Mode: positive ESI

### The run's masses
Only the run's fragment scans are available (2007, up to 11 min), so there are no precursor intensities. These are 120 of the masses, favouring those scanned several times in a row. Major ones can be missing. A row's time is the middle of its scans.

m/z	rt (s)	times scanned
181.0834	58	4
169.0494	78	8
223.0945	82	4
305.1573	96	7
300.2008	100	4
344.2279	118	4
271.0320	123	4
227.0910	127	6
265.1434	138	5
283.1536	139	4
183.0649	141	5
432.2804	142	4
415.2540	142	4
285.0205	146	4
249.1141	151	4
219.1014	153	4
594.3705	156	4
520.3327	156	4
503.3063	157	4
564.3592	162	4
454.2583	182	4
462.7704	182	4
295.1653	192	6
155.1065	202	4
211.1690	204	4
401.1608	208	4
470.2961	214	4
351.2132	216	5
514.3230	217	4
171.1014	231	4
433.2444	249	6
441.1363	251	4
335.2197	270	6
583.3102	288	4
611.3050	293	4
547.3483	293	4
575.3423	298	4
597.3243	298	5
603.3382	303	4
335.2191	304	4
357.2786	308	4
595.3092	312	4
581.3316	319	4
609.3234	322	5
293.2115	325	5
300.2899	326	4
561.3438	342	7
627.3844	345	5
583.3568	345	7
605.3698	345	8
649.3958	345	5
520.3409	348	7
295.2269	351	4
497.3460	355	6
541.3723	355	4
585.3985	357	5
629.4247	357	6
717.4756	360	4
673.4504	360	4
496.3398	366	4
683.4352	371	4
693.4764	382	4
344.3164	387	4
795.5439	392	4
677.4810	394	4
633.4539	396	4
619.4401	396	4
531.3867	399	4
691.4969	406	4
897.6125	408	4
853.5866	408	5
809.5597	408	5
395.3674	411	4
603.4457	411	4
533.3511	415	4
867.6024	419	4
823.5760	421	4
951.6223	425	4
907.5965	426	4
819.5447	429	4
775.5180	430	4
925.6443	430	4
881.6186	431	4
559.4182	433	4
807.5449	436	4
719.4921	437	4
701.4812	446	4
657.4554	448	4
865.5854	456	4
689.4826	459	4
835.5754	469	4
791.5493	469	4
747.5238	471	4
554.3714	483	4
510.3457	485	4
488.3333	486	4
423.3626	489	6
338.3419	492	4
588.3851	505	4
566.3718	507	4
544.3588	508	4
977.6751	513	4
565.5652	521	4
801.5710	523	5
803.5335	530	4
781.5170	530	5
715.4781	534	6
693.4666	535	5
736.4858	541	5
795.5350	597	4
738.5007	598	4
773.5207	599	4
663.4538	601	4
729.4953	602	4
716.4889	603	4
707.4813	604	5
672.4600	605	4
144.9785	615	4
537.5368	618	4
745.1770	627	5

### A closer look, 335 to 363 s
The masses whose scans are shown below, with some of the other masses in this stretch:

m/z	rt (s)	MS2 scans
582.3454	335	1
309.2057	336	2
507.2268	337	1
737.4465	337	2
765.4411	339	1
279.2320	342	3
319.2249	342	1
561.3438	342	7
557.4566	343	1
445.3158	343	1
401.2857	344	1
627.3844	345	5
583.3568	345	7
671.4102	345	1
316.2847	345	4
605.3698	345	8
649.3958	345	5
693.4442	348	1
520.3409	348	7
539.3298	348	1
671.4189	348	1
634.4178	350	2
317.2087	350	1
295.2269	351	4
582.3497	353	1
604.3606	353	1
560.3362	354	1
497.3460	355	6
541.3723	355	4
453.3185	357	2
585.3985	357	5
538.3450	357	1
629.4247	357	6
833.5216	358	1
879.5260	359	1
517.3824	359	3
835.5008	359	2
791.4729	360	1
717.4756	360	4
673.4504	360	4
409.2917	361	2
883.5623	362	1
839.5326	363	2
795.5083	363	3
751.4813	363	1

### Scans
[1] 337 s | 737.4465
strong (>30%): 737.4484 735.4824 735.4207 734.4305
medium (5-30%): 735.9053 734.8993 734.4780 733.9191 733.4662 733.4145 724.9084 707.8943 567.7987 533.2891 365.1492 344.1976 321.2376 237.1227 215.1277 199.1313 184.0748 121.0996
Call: Best ion formula, uncertain: C40H65O12+. This scan alone may not settle the call. Much of the strong signal is not assigned to this ion.

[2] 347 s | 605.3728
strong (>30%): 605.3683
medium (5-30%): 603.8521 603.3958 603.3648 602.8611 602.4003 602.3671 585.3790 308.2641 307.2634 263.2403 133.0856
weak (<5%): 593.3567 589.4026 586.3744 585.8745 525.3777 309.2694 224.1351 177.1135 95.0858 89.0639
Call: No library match. Formula: undetermined. By mass alone: 133.0856 C6H13O3+, 95.0858 C7H11+. Possible markers: 133.0856 (polyethylene glycol unit).

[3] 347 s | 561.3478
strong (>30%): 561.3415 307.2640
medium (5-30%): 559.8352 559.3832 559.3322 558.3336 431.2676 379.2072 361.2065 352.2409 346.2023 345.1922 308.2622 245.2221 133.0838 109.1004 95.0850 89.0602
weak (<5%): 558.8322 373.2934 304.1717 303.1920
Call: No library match. Formula: undetermined. By mass alone: 109.1004 C8H13+, 95.0850 C7H11+, 89.0602 C4H9O2+. Possible markers: 89.0602 (polyethylene glycol unit).

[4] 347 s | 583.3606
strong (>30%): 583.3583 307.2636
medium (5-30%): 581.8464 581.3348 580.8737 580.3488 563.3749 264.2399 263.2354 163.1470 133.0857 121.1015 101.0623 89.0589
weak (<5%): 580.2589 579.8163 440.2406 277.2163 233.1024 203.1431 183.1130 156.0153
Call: Best ion formula, uncertain: C33H52NaO7+. This scan alone may not settle the call.

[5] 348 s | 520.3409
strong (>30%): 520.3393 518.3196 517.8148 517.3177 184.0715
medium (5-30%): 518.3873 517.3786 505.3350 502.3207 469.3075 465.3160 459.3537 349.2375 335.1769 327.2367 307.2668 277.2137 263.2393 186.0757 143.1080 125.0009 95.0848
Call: Best ion formula, uncertain: C26H51NO7P+.

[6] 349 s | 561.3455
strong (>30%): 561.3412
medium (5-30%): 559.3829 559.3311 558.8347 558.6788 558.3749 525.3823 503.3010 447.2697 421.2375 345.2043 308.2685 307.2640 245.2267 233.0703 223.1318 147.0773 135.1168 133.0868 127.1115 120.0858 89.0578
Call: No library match. Formula: undetermined. By mass alone: 135.1168 C10H15+, 127.1115 C8H15O+.

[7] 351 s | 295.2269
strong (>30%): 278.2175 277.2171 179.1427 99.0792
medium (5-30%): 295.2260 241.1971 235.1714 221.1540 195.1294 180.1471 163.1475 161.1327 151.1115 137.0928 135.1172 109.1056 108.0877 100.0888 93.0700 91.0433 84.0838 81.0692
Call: Composition C18H31O3+; not identified further. This scan alone may not settle the call.

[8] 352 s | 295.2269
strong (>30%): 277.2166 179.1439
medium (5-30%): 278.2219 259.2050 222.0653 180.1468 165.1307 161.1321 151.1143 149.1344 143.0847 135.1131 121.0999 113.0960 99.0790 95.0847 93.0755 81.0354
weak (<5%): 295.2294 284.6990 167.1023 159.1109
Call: Composition C18H31O3+; not identified further. This scan alone may not settle the call.

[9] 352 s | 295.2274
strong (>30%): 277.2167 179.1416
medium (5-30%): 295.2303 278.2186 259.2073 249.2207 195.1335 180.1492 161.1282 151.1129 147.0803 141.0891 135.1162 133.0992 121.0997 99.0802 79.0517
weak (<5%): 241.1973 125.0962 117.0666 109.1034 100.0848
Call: A weak lead: FA 18:3;O, C18H30O3, [M+H]+. This scan alone may not settle the call.
Annotated peaks:
- 99.0802: C6H11O+ loss of C12H20O2
- 125.0962: C8H13O+ loss of C10H18O2
- 135.1162: C10H15+ loss of C8H16O3
- 147.0803: C10H11O+
- 179.1416: C12H19O+ loss of C6H12O2
- 249.2207: C17H29O+ loss of CH2O2
- 277.2167: C18H29O2+ loss of H2O

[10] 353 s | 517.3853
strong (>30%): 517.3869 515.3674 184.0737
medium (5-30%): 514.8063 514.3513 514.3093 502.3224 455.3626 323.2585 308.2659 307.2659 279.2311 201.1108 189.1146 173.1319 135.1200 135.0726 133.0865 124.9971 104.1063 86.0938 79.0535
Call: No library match. Formula: undetermined. By mass alone: 173.1319 C13H17+, 104.1063 C5H14NO+, 79.0535 C6H7+. Possible markers: 104.1063 (choline).

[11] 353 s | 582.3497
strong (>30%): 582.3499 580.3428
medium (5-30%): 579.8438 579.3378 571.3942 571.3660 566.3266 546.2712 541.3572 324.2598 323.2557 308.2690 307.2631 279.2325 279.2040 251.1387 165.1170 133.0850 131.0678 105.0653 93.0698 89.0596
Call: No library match. Formula: undetermined. By mass alone: 105.0653 C3H9N2O2+, 93.0698 C7H9+, 89.0596 C4H9O2+. Possible markers: 89.0596 (polyethylene glycol unit).

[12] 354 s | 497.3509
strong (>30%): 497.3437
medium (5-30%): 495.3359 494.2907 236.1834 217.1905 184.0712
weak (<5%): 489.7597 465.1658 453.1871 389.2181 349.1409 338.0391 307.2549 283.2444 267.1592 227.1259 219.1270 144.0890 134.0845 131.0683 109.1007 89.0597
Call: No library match. Formula: undetermined. By mass alone: 109.1007 C8H13+, 89.0597 C4H9O2+. Possible markers: 89.0597 (polyethylene glycol unit).

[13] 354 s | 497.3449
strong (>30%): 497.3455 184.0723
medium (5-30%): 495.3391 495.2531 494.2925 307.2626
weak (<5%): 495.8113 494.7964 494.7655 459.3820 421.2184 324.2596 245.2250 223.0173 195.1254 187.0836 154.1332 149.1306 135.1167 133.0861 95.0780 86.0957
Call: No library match. Formula: undetermined. By mass alone: 154.1332 C8H16N3+, 135.1167 C10H15+, 133.0861 C6H13O3+, 86.0957 C5H12N+.

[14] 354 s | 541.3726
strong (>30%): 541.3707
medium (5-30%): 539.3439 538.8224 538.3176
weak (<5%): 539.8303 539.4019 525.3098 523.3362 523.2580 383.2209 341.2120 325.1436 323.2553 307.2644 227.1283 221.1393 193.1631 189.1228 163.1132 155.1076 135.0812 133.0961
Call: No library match. Formula: undetermined. By mass alone: 133.0961 C5H13N2O2+.

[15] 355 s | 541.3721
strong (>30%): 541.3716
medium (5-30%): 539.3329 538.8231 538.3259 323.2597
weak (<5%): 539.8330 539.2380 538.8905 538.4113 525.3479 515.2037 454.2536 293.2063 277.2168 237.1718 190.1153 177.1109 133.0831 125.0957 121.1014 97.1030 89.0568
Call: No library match. Formula: undetermined. By mass alone: 125.0957 C8H13O+, 121.1014 C9H13+.

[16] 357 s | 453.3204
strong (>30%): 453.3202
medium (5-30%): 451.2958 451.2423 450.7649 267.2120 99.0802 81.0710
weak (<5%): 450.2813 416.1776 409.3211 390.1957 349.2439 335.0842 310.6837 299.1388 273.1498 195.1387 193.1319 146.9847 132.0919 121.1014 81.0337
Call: Best ion formula, uncertain: C24H46NaO6+. This scan alone may not settle the call.

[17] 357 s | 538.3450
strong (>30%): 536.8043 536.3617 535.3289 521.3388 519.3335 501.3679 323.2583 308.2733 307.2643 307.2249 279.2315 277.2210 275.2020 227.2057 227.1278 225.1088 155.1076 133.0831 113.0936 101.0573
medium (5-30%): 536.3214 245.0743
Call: Best ion formula, uncertain: C30H49O8+. What was isolated is the M+1 isotope of that ion.

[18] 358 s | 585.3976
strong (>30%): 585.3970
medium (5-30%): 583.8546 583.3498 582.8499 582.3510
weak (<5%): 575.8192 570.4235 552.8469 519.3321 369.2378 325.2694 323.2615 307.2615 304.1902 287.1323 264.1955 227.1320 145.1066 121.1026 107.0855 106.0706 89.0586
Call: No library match. Formula: undetermined. By mass alone: 107.0855 C8H11+.

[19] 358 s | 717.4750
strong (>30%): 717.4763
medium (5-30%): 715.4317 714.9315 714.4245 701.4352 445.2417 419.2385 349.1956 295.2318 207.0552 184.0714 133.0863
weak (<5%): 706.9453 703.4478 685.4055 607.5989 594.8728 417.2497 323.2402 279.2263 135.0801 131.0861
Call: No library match. Formula: undetermined. By mass alone: 135.0801 C9H11O+, 133.0863 C6H13O3+. Possible markers: 133.0863 (polyethylene glycol unit).

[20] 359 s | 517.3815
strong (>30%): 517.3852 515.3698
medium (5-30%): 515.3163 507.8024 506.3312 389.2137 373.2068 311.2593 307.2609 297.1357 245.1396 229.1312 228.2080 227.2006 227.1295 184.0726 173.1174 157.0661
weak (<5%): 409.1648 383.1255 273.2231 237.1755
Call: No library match. Formula: undetermined. By mass alone: 173.1174 C9H17O3+.

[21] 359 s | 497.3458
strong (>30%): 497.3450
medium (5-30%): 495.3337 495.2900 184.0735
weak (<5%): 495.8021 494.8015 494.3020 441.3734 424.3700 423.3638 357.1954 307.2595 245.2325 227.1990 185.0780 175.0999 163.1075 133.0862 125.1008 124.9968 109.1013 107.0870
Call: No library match. Formula: undetermined. By mass alone: 163.1075 C6H15N2O3+, 133.0862 C6H13O3+, 109.1013 C8H13+.

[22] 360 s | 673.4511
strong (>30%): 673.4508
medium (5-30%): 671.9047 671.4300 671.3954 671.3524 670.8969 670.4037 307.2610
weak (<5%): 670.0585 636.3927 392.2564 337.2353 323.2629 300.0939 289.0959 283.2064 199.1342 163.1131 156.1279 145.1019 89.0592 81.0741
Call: Best ion formula, uncertain: C34H66NaO11+. This spectrum alone may not be enough to confirm it.

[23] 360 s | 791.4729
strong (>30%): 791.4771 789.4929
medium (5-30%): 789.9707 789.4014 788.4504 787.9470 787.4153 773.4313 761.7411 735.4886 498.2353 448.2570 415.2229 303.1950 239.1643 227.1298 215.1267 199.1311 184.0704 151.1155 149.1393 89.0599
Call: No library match. Formula: undetermined. By mass alone: 149.1393 C5H17N4O+, 89.0599 C4H9O2+.

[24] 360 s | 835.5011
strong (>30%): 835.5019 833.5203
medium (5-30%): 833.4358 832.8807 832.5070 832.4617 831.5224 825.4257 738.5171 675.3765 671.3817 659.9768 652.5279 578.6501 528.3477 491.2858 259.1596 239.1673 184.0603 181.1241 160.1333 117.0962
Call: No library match. Formula: undetermined. By mass alone: 160.1333 C8H18NO2+.

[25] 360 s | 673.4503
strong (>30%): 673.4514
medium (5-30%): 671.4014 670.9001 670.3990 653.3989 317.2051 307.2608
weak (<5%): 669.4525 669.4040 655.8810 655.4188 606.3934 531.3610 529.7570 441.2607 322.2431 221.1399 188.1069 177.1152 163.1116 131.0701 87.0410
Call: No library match. Formula: undetermined. By mass alone: 163.1116 C11H15O+, 131.0701 C6H11O3+.

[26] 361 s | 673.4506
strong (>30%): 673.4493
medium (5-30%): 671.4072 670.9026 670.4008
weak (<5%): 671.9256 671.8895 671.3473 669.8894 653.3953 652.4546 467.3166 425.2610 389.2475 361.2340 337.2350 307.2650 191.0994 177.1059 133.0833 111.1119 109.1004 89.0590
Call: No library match. Formula: undetermined. By mass alone: 109.1004 C8H13+, 89.0590 C4H9O2+.

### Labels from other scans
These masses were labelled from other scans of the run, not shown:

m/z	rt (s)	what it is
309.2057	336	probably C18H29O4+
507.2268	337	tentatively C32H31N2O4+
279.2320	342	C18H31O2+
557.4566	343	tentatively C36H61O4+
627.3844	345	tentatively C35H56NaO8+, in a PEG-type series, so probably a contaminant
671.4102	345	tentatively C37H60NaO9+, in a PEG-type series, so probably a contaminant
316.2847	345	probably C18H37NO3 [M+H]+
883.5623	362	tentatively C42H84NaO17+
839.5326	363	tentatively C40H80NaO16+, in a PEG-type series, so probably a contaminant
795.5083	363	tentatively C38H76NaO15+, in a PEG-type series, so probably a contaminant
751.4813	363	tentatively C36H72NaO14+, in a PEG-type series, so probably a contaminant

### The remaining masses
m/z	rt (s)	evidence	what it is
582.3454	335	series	likely an ethoxylated polymer, one of a series 44.026 Da apart in neutral mass
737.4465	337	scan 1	tentatively C40H65O12+ (the spectrum may be mixed)
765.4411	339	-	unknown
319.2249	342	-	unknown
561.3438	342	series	likely an ethoxylated polymer, one of a series 44.026 Da apart in neutral mass
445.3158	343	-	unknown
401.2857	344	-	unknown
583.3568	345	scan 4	tentatively C33H52NaO7+, in a PEG-type series, so probably a contaminant
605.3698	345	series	likely an ethoxylated polymer, one of a series 44.026 Da apart in neutral mass
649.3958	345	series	likely an ethoxylated polymer, one of a series 44.026 Da apart in neutral mass
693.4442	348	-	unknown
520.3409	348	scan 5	tentatively C26H51NO7P+
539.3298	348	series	likely an ethoxylated polymer, one of a series 44.026 Da apart in neutral mass
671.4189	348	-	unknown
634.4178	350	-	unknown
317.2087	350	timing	probably [M+Na]+ of the molecule that gives 295.2269 (tentatively FA 18:3;O)
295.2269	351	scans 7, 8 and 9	tentatively FA 18:3;O, C18H30O3 [M+H]+
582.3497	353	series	likely an ethoxylated polymer, one of a series 44.026 Da apart in neutral mass
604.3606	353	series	likely an ethoxylated polymer, one of a series 44.026 Da apart in neutral mass
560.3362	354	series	likely an ethoxylated polymer, one of a series 44.026 Da apart in neutral mass
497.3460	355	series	likely an ethoxylated polymer, one of a series 44.026 Da apart in neutral mass
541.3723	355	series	likely an ethoxylated polymer, one of a series 44.026 Da apart in neutral mass
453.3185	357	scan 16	tentatively C24H46NaO6+, in a PEG-type series, so probably a contaminant
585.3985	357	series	likely an ethoxylated polymer, one of a series 44.026 Da apart in neutral mass
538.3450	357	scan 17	perhaps an isotope peak of C30H49O8+
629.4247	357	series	likely an ethoxylated polymer, one of a series 44.026 Da apart in neutral mass
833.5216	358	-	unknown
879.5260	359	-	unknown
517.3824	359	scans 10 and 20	unknown
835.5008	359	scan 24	unknown
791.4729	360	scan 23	unknown
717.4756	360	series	likely an ethoxylated polymer, one of a series 44.026 Da apart in neutral mass
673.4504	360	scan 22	tentatively C34H66NaO11+, in a PEG-type series, so probably a contaminant
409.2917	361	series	likely an ethoxylated polymer, one of a series 44.026 Da apart in neutral mass

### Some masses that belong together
- At 351 s, 2 masses probably come from one molecule, tentatively FA 18:3;O (C18H30O3): 295.2269 [M+H]+ and 317.2087 [M+Na]+.